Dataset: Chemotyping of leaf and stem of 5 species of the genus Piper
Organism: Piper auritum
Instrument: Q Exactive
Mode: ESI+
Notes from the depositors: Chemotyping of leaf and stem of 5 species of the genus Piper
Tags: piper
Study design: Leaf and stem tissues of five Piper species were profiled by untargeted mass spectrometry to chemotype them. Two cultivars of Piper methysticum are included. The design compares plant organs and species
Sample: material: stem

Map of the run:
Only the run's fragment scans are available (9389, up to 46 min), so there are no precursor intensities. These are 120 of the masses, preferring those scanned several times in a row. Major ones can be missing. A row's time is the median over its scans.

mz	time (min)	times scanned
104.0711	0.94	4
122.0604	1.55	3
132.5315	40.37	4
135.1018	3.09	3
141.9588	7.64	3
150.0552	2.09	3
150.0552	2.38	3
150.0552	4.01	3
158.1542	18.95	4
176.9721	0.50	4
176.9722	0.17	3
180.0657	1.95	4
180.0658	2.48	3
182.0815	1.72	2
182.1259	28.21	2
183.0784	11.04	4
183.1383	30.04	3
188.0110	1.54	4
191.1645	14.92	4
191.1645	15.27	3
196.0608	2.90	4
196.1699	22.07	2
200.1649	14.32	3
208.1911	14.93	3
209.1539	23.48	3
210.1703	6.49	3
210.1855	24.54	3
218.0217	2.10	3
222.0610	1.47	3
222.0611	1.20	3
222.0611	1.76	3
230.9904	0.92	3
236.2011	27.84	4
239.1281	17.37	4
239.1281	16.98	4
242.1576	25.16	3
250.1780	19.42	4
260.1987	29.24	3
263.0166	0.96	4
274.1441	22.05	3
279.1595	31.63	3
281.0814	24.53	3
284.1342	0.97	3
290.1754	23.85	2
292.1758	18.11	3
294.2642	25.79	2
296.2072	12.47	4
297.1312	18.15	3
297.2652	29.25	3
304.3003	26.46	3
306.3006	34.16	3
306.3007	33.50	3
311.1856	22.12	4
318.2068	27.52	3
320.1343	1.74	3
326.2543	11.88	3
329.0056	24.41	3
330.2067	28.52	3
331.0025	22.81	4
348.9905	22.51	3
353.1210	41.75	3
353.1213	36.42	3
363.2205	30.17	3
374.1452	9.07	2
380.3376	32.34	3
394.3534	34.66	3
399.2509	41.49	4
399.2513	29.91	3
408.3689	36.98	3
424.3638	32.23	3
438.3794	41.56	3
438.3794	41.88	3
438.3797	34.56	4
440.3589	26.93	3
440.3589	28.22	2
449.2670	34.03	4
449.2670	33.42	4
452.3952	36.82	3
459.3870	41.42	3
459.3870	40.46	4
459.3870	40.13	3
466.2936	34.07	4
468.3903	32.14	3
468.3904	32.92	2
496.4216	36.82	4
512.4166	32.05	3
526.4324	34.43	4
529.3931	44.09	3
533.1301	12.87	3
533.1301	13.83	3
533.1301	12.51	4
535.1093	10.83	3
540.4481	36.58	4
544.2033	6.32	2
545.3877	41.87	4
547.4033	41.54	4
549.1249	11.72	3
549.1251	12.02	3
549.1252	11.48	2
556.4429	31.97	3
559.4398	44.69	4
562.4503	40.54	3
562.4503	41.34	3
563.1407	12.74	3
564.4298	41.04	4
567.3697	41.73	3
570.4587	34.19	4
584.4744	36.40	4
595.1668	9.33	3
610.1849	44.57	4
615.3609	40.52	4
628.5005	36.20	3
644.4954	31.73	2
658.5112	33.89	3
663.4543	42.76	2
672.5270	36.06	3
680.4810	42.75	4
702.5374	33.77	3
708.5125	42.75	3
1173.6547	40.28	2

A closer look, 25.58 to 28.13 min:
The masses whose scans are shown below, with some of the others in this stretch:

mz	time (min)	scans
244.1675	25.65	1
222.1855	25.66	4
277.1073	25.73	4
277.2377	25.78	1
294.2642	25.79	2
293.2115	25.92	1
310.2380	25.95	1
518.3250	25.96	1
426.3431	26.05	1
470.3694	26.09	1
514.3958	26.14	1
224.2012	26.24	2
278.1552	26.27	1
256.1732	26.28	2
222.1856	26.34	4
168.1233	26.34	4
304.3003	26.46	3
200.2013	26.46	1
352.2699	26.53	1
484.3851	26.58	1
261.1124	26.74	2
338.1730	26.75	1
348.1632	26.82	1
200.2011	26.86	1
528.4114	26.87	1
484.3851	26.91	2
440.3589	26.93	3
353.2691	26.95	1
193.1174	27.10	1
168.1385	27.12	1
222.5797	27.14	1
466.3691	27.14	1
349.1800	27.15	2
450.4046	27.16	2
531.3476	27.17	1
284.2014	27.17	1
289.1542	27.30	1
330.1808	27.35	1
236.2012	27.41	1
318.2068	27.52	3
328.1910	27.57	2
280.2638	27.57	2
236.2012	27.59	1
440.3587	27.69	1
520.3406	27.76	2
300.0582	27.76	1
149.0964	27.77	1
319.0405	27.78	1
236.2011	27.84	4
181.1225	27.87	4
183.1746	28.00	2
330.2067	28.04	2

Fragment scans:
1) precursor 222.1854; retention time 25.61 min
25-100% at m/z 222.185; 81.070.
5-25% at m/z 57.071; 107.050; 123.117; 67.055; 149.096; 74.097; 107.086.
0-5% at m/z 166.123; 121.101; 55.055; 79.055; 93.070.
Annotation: Likely formula C14H23NO ([M+H]+, ion C14H24NO+). Estimated probability 0.90.
Peaks:
55.055: C4H7+
57.071: C4H9+
67.055: C5H7+
74.097: C4H12N+
79.055: C6H7+
81.070: C6H9+
93.070: C7H9+
107.050: C7H7O+
107.086: C8H11+
121.101: C9H13+
123.117: C9H15+ loss of C5H9NO
149.096: C10H13O+ loss of C4H11N
166.123: C10H16NO+ loss of C4H8
222.185: C14H24NO+ precursor

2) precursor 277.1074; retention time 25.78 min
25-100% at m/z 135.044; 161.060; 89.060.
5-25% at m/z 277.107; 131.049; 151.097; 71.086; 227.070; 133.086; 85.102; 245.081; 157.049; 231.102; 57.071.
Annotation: [M+H]+ of C15H16O5, probably 7,8-dihydromethysticin, COC1=CC(=O)OC(CCc2ccc3c(c2)OCO3)C1. Estimated probability 0.82.
Peaks:
57.071: C4H9+
71.086: C5H11+
89.060: C4H9O2+
131.049: C9H7O+
135.044: C8H7O2+ methylenedioxybenzyl or methoxybenzoyl
157.049: C7H9O4+
161.060: C10H9O2+
227.070: C14H11O3+
231.102: C14H15O3+ loss of CH2O2
245.081: C14H13O4+ loss of CH4O
277.107: C15H17O5+ precursor
Possible structures for C15H16O5 [M+H]+ (probability):
82% 7,8-dihydromethysticin, COC1=CC(=O)OC(CCc2ccc3c(c2)OCO3)C1
18% other

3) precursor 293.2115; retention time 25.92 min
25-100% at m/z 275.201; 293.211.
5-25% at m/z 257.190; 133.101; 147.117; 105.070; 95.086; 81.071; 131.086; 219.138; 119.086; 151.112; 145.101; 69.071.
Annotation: Ion formula C18H29O3+; adduct and structure open. Estimated probability 1.00.
Peaks:
95.086: C7H11+
105.070: C8H9+
119.086: C9H11+
131.086: C10H11+
133.101: C10H13+
145.101: C11H13+
147.117: C11H15+
151.112: C10H15O+
219.138: C14H19O2+ loss of C4H10O
257.190: C18H25O+ loss of 2 H2O
275.201: C18H27O2+ loss of H2O
293.211: C18H29O3+ precursor

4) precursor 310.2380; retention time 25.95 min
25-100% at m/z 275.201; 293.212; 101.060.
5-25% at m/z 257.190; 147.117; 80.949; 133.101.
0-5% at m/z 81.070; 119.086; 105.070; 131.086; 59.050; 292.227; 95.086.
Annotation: Likely formula C18H28O3 ([M+NH4]+, ion C18H32NO3+). Estimated probability 0.84.
Peaks:
59.050: C3H7O+
81.070: C6H9+
101.060: C5H9O2+
105.070: C8H9+
119.086: C9H11+
131.086: C10H11+
133.101: C10H13+
147.117: C11H15+
257.190: C18H25O+ loss of 2 H2O + NH3
275.201: C18H27O2+ loss of H2O + NH3
292.227: C18H30NO2+ loss of H2O
293.212: C18H29O3+ loss of NH3
Possible structures for C18H28O3 [M+NH4]+ (probability):
12% FA 18:4+1O, CCC=CCC1C(=O)C=CC1CCCCCCCC(=O)O
88% other

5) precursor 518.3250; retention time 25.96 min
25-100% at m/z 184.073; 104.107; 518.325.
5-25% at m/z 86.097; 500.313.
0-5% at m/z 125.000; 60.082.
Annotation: lysophosphatidylcholine; LPC 18:3; C26H48NO7P; [M+H]+. Double-bond position and branching are not determined.
Peaks:
86.097: C5H12N+
104.107: C5H14NO+
184.073: C5H15NO4P+
500.313: C26H47NO6P+ loss of H2O
518.325: C26H49NO7P+ precursor

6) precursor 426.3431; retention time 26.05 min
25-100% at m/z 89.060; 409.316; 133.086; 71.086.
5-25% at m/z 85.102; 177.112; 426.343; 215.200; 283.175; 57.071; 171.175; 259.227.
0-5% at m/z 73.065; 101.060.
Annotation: Tentatively CCCCCCCCCOCCOCCOCCOCCOCCOCCO (C21H44O7, [M+NH4]+). Estimated probability 0.64.
Peaks:
57.071: C4H9+
71.086: C5H11+
73.065: C4H9O+
85.102: C6H13+
89.060: C4H9O2+
133.086: C6H13O3+
171.175: C11H23O+
177.112: C8H17O4+
215.200: C13H27O2+
283.175: C12H27O7+
409.316: C21H45O7+ loss of NH3
426.343: C21H48NO7+ precursor
Possible structures for C21H44O7 [M+NH4]+ (probability):
64% CCCCCCCCCOCCOCCOCCOCCOCCOCCO
36% other

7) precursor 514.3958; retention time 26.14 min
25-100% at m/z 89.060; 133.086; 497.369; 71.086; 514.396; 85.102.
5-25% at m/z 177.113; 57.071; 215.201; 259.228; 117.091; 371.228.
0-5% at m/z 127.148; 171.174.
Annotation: Likely formula C25H52O9 ([M+NH4]+, ion C25H56NO9+). Estimated probability 0.93.
Peaks:
57.071: C4H9+
71.086: C5H11+
85.102: C6H13+
89.060: C4H9O2+
117.091: C6H13O2+
127.148: C9H19+
133.086: C6H13O3+
171.174: C11H23O+
177.113: C8H17O4+
215.201: C13H27O2+
259.228: C15H31O3+
371.228: C16H35O9+
497.369: C25H53O9+ loss of NH3
514.396: C25H56NO9+ precursor
Possible structures for C25H52O9 [M+NH4]+ (probability):
46% CCCCCCCCCOCCOCCOCCOCCOCCOCCOCCOCCO
3% CC(C)CCCCCCOCCOCCOCCOCCOCCOCCOCCOCCO (in silico)
51% other

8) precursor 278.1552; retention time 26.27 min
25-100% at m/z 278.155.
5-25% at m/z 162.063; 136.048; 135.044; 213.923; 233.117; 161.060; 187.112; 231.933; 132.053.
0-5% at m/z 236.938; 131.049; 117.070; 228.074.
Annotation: Ion formula C14H25NNaOS+; adduct and structure open. This ion alone may not settle the call. Much of the strong signal is not assigned to this ion.

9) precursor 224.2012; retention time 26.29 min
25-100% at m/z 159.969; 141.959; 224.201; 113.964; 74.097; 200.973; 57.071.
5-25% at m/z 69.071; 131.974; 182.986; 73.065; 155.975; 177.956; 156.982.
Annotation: Ion formula C14H26NO+; adduct and structure open. Much of the strong signal is not assigned to this ion.

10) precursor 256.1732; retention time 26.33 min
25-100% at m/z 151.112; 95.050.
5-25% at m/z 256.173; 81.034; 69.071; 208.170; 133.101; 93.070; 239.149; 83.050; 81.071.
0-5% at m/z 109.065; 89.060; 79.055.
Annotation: Likely formula C14H25NOS ([M+H]+, ion C14H26NOS+). Estimated probability 0.98.
Peaks:
69.071: C5H9+
79.055: C6H7+
81.034: C5H5O+
81.071: C6H9+
83.050: C5H7O+
93.070: C7H9+
95.050: C6H7O+
109.065: C7H9O+
133.101: C10H13+
151.112: C10H15O+
208.170: C13H22NO+ loss of CH4S
256.173: C14H26NOS+ precursor

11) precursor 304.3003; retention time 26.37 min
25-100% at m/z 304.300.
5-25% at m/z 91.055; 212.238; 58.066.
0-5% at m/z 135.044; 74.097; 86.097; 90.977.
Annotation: Benzododecinium, CCCCCCCCCCCC[N+](C)(C)Cc1ccccc1 or a close isomer (C21H38N, [M]+). Estimated probability 0.95.
Peaks:
58.066: C3H8N+
74.097: C4H12N+
86.097: C5H12N+
91.055: C7H7+
212.238: C14H30N+ loss of C7H8
304.300: C21H38N+ precursor

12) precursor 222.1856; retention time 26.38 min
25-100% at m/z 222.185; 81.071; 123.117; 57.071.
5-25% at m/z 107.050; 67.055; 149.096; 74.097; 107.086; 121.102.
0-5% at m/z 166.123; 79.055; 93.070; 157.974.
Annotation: Likely formula C14H23NO ([M+H]+, ion C14H24NO+). Estimated probability 0.90.
Peaks:
57.071: C4H9+
67.055: C5H7+
74.097: C4H12N+
79.055: C6H7+
81.071: C6H9+
93.070: C7H9+
107.050: C7H7O+
107.086: C8H11+
121.102: C9H13+
123.117: C9H15+ loss of C5H9NO
149.096: C10H13O+ loss of C4H11N
166.123: C10H16NO+ loss of C4H8
222.185: C14H24NO+ precursor

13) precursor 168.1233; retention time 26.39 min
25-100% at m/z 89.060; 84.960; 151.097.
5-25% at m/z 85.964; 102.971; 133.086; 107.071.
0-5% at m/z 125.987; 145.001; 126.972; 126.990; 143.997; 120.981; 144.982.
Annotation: Likely formula C6H14O4 ([M+NH4]+, ion C6H18NO4+). Estimated probability 1.00. Likely class: Organooxygen compounds.
Peaks:
89.060: C4H9O2+
107.071: C4H11O3+ loss of C2H7NO
133.086: C6H13O3+ loss of H2O + NH3
151.097: C6H15O4+ loss of NH3
Possible structures for C6H14O4 [M+NH4]+ (probability):
53% Triethylene glycol, OCCOCCOCCO
47% other

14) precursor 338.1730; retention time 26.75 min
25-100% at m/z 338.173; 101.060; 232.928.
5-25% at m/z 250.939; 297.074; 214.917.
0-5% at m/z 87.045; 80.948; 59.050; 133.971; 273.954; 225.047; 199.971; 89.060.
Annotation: Ion formula C19H25NNaO3+; adduct and structure open. This ion alone may not settle the call.

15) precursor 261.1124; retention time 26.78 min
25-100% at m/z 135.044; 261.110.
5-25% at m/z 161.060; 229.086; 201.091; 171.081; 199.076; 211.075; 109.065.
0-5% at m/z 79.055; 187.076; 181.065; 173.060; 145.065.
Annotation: Likely formula C15H16O4 ([M+H]+, ion C15H17O4+). Estimated probability 0.82.
Peaks:
79.055: C6H7+
109.065: C7H9O+
135.044: C8H7O2+
145.065: C10H9O+
161.060: C10H9O2+
171.081: C12H11O+ loss of C3H6O3
173.060: C11H9O2+ loss of C4H8O2
181.065: C13H9O+
187.076: C12H11O2+ loss of C3H6O2
199.076: C13H11O2+ loss of C2H6O2
201.091: C13H13O2+ loss of C2H4O2
211.075: C14H11O2+
229.086: C14H13O3+ loss of CH4O
261.110: C15H17O4+ precursor
Possible structures for C15H16O4 [M+H]+ (probability):
47% methyl 7-(1,3-benzodioxol-5-yl)hepta-2,4-dienoate, COC(=O)C=CC=CCCc1ccc2c(c1)OCO2
53% other

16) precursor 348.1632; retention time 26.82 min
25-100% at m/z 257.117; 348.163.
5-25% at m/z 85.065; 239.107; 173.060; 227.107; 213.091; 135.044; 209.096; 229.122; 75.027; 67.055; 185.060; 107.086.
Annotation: Best ion formula, uncertain: C19H26NO3S+. Estimated probability 0.65.
Peaks:
67.055: C5H7+
75.027: C3H7S+
85.065: C5H9O+
107.086: C8H11+
135.044: C8H7O2+
173.060: C11H9O2+
185.060: C12H9O2+
209.096: C15H13O+
213.091: C14H13O2+
227.107: C15H15O2+
229.122: C15H17O2+
239.107: C16H15O2+
257.117: C16H17O3+ loss of C3H9NS
348.163: C19H26NO3S+ precursor

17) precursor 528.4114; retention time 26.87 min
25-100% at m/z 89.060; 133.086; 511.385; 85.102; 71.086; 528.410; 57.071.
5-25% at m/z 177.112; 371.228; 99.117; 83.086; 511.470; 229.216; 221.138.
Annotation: Likely formula C26H54O9 ([M+NH4]+, ion C26H58NO9+). Estimated probability 0.98.
Peaks:
57.071: C4H9+
71.086: C5H11+
83.086: C6H11+
85.102: C6H13+
89.060: C4H9O2+
99.117: C7H15+
133.086: C6H13O3+
177.112: C8H17O4+
221.138: C10H21O5+
229.216: C14H29O2+
371.228: C16H35O9+
511.385: C26H55O9+ loss of NH3
528.410: C26H58NO9+ precursor
Possible structures for C26H54O9 [M+NH4]+ (probability):
51% CCCCCCCCCCOCCOCCOCCOCCOCCOCCOCCOCCO
49% other

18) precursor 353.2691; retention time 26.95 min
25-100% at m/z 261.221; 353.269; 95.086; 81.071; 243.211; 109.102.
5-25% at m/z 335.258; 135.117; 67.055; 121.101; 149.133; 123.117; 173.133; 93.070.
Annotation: Ion formula C21H37O4+; adduct and structure open. Estimated probability 1.00.
Peaks:
67.055: C5H7+
81.071: C6H9+
93.070: C7H9+
95.086: C7H11+
109.102: C8H13+
121.101: C9H13+
123.117: C9H15+
135.117: C10H15+
149.133: C11H17+
173.133: C13H17+
243.211: C18H27+
261.221: C18H29O+ loss of C3H8O3
335.258: C21H35O3+ loss of H2O
353.269: C21H37O4+ precursor

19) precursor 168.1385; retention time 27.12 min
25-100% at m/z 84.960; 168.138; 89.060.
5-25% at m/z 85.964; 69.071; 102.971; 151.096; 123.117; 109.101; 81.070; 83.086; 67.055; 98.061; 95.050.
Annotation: Ion formula C10H18NO+; adduct and structure open. Much of the strong signal is not assigned to this ion.

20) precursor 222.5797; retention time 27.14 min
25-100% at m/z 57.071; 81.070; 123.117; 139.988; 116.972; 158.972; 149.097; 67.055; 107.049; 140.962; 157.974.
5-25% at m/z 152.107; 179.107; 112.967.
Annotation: Unassigned.

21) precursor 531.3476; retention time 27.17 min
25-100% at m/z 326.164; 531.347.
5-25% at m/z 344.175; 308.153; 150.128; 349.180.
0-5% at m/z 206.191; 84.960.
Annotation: By mass alone: 150.128 C10H16N+. Ranked ion formulas (unconfirmed): C27H51N2O6S+, score 0.10.

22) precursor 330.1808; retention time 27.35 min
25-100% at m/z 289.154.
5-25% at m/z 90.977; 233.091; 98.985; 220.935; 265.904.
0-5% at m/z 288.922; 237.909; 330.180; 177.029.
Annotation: Best ion formula, uncertain: C14H30NNaO4P+. This ion alone may not settle the call. Estimated probability 0.78.
Peaks:
233.091: C8H19NaO4P+ loss of C6H11N
289.154: C12H27NaO4P+ loss of C2H3N
330.180: C14H30NNaO4P+ precursor

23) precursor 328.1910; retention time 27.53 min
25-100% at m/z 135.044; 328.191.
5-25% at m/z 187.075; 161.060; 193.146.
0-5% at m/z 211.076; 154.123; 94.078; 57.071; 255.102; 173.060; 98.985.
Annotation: Ion formula C20H26NO3+; adduct and structure open. Estimated probability 1.00.
Peaks:
135.044: C8H7O2+
161.060: C10H9O2+
187.075: C12H11O2+
211.076: C14H11O2+
328.191: C20H26NO3+ precursor

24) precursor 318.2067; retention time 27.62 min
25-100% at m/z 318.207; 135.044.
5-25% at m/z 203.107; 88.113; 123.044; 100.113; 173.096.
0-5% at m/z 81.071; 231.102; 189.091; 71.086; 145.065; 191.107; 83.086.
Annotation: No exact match. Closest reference: piperettine, O=C(CCCCC=Cc1ccc2c(c1)OCO2)N1CCCCC1 ([M+H]+ 316.1907), shifted by +2.0157 (+H2). Formula C19H27NO3, [M+H]+. The link is tentative.
Peaks:
81.071: C6H9+
83.086: C6H11+
88.113: C5H14N+
100.113: C6H14N+
135.044: C8H7O2+
145.065: C10H9O+
173.096: C12H13O+
189.091: C12H13O2+
191.107: C12H15O2+
203.107: C13H15O2+
231.102: C14H15O3+ loss of C5H13N
318.207: C19H28NO3+ precursor

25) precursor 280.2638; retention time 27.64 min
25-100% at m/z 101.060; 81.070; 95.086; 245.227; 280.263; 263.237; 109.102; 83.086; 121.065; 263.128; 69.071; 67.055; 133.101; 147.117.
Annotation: Ion formula C18H34NO+; adduct and structure open. Estimated probability 0.95.
Peaks:
67.055: C5H7+
69.071: C5H9+
81.070: C6H9+
83.086: C6H11+
95.086: C7H11+
109.102: C8H13+
121.065: C8H9O+
133.101: C10H13+
147.117: C11H15+
245.227: C18H29+ loss of H2O + NH3
263.237: C18H31O+ loss of NH3
280.263: C18H34NO+ precursor

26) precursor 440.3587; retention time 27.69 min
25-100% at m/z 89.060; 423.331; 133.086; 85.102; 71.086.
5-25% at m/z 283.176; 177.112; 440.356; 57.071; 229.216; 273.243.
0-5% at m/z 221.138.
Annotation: [M+NH4]+ of C22H46O7; a weak lead is CCCCCCCCCCOCCOCCOCCOCCOCCOCCO or something close to it. Estimated probability 0.51.
Peaks:
57.071: C4H9+
71.086: C5H11+
85.102: C6H13+
89.060: C4H9O2+
133.086: C6H13O3+
177.112: C8H17O4+
229.216: C14H29O2+
283.176: C12H27O7+
423.331: C22H47O7+ loss of NH3
440.356: C22H50NO7+ precursor
Possible structures for C22H46O7 [M+NH4]+ (probability):
27% CCCCCCCCCCOCCOCCOCCOCCOCCOCCO
6% CC(C)CCCCCCCOCCOCCOCCOCCOCCOCCO
67% other

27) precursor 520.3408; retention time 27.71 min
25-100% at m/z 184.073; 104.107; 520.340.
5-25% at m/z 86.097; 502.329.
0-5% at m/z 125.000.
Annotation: lysophosphatidylcholine; LPC 18:2; C26H50NO7P; [M+H]+. The chain is known only by its carbons and double bonds.
Peaks:
86.097: C5H12N+
104.107: C5H14NO+
184.073: C5H15NO4P+
502.329: C26H49NO6P+ loss of H2O
520.340: C26H51NO7P+ precursor

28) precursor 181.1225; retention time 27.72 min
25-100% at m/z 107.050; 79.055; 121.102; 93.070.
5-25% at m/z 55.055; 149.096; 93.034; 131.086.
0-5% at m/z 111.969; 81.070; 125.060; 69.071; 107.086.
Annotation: Likely formula C11H16O2 ([M+H]+, ion C11H17O2+). Estimated probability 0.73.
Peaks:
55.055: C4H7+
79.055: C6H7+
93.034: C6H5O+ loss of C5H12O
93.070: C7H9+ loss of C4H8O2
107.050: C7H7O+ loss of C4H10O
121.102: C9H13+ loss of C2H4O2
131.086: C10H11+
149.096: C10H13O+ loss of CH4O

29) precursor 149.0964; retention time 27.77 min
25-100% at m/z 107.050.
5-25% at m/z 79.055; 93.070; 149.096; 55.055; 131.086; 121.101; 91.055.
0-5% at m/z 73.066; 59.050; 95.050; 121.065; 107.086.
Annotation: Ion formula C10H13O+; adduct and structure open. Estimated probability 1.00.
Peaks:
55.055: C4H7+ loss of C6H6O
59.050: C3H7O+ loss of C7H6
73.066: C4H9O+ loss of C6H4
79.055: C6H7+ loss of C4H6O
91.055: C7H7+ loss of C3H6O
93.070: C7H9+ loss of C3H4O
107.050: C7H7O+ loss of C3H6
121.101: C9H13+ loss of CO
131.086: C10H11+ loss of H2O
149.096: C10H13O+ precursor

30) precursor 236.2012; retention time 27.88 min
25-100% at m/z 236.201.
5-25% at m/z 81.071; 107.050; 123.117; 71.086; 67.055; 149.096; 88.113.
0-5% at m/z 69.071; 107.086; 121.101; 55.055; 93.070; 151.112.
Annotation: A weak lead: FA 10:3 amide of 2-methylbutylamine, C15H25NO, [M+H]+. Estimated probability 0.57.
Peaks:
55.055: C4H7+
67.055: C5H7+
69.071: C5H9+
71.086: C5H11+
81.071: C6H9+
88.113: C5H14N+
93.070: C7H9+
107.050: C7H7O+
107.086: C8H11+
121.101: C9H13+
123.117: C9H15+
149.096: C10H13O+ loss of C5H13N
151.112: C10H15O+ loss of C5H11N
236.201: C15H26NO+ precursor

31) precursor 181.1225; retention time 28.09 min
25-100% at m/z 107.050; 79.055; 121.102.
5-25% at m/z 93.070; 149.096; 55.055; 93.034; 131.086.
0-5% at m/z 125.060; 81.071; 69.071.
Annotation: Likely formula C11H16O2 ([M+H]+, ion C11H17O2+). Estimated probability 0.73.
Peaks:
55.055: C4H7+
79.055: C6H7+
81.071: C6H9+
93.034: C6H5O+ loss of C5H12O
93.070: C7H9+ loss of C4H8O2
107.050: C7H7O+ loss of C4H10O
121.102: C9H13+ loss of C2H4O2
125.060: C7H9O2+ loss of C4H8
131.086: C10H11+
149.096: C10H13O+ loss of CH4O

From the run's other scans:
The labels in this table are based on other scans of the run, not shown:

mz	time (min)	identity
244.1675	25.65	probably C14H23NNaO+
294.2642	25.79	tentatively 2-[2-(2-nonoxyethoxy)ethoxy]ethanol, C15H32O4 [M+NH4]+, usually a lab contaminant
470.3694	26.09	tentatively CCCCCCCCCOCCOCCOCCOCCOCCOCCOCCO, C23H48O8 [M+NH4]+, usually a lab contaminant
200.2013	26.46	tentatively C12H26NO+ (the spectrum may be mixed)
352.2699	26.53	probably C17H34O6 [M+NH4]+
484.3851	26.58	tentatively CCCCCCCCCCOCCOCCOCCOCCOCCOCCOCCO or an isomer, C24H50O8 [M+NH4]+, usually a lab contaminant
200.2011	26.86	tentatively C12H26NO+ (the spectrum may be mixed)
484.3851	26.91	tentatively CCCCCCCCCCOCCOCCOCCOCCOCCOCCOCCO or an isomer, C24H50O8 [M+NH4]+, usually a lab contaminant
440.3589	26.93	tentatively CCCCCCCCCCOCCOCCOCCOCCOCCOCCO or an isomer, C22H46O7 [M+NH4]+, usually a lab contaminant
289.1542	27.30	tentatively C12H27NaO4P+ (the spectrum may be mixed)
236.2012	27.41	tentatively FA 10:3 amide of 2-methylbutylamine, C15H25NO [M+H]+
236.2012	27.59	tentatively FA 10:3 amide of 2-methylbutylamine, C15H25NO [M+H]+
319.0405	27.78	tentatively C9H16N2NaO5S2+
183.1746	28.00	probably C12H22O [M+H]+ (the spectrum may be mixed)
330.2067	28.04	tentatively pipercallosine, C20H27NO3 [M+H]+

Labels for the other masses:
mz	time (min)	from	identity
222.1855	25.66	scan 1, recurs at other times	probably C14H23NO [M+H]+ (perhaps background, or a peak's tail)
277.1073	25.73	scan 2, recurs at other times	likely 7,8-dihydromethysticin, C15H16O5 [M+H]+ (perhaps background, or a peak's tail)
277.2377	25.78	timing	probably [M+H]+ of the molecule that gives 294.2642 (tentatively 2-[2-(2-nonoxyethoxy)ethoxy]ethanol), usually a lab contaminant
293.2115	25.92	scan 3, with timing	probably [M+H]+ of the molecule that gives 310.2380 (C18H28O3)
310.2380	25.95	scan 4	probably C18H28O3 [M+NH4]+
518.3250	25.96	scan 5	LPC 18:3, C26H48NO7P [M+H]+
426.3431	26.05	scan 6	tentatively CCCCCCCCCOCCOCCOCCOCCOCCOCCO, C21H44O7 [M+NH4]+, usually a lab contaminant
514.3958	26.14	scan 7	probably C25H52O9 [M+NH4]+
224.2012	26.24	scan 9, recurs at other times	probably C14H26NO+ (the spectrum may be mixed) (perhaps background, or a peak's tail)
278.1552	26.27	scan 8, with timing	probably [M+Na]+ of the molecule that gives 256.1732 (C14H25NOS)
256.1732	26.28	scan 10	probably C14H25NOS [M+H]+
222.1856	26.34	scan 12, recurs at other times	probably C14H23NO [M+H]+ (perhaps background, or a peak's tail)
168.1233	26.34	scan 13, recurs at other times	probably C6H14O4 [M+NH4]+ (perhaps background, or a peak's tail)
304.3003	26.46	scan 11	Benzododecinium or an isomer, C21H38N [M]+, usually a lab contaminant
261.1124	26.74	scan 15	probably C15H16O4 [M+H]+
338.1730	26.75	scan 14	probably C19H25NNaO3+
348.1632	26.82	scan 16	tentatively C19H26NO3S+
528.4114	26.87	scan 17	probably C26H54O9 [M+NH4]+
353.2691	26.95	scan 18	C21H37O4+
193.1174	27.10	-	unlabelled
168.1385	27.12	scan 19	probably C10H18NO+ (the spectrum may be mixed)
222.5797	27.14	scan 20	unlabelled
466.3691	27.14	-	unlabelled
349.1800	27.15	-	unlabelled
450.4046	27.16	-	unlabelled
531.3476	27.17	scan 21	unlabelled
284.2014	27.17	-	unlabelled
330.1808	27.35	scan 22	tentatively C14H30NNaO4P+
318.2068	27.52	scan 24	probably C19H27NO3 [M+H]+
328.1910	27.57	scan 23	C20H26NO3+
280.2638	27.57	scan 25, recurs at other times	C18H34NO+ (perhaps background, or a peak's tail)
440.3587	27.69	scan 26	tentatively CCCCCCCCCCOCCOCCOCCOCCOCCOCCO or an isomer, C22H46O7 [M+NH4]+, usually a lab contaminant
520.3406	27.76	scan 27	LPC 18:2, C26H50NO7P [M+H]+
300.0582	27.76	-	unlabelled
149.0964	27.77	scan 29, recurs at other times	C10H13O+ (perhaps background, or a peak's tail)
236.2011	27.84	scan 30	tentatively FA 10:3 amide of 2-methylbutylamine, C15H25NO [M+H]+
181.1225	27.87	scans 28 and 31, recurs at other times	probably C11H16O2 [M+H]+ (perhaps background, or a peak's tail)

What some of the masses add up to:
- At 25.79 min, 2 masses probably come from one molecule, tentatively 2-[2-(2-nonoxyethoxy)ethoxy]ethanol (C15H32O4), usually a lab contaminant: 294.2642 [M+NH4]+ and 277.2377 [M+H]+.
- At 25.95 min, 2 masses probably come from one molecule, C18H28O3: 310.2380 [M+NH4]+ and 293.2115 [M+H]+.
- At 26.28 min, 2 masses probably come from one molecule, C14H25NOS: 256.1732 [M+H]+ and 278.1552 [M+Na]+.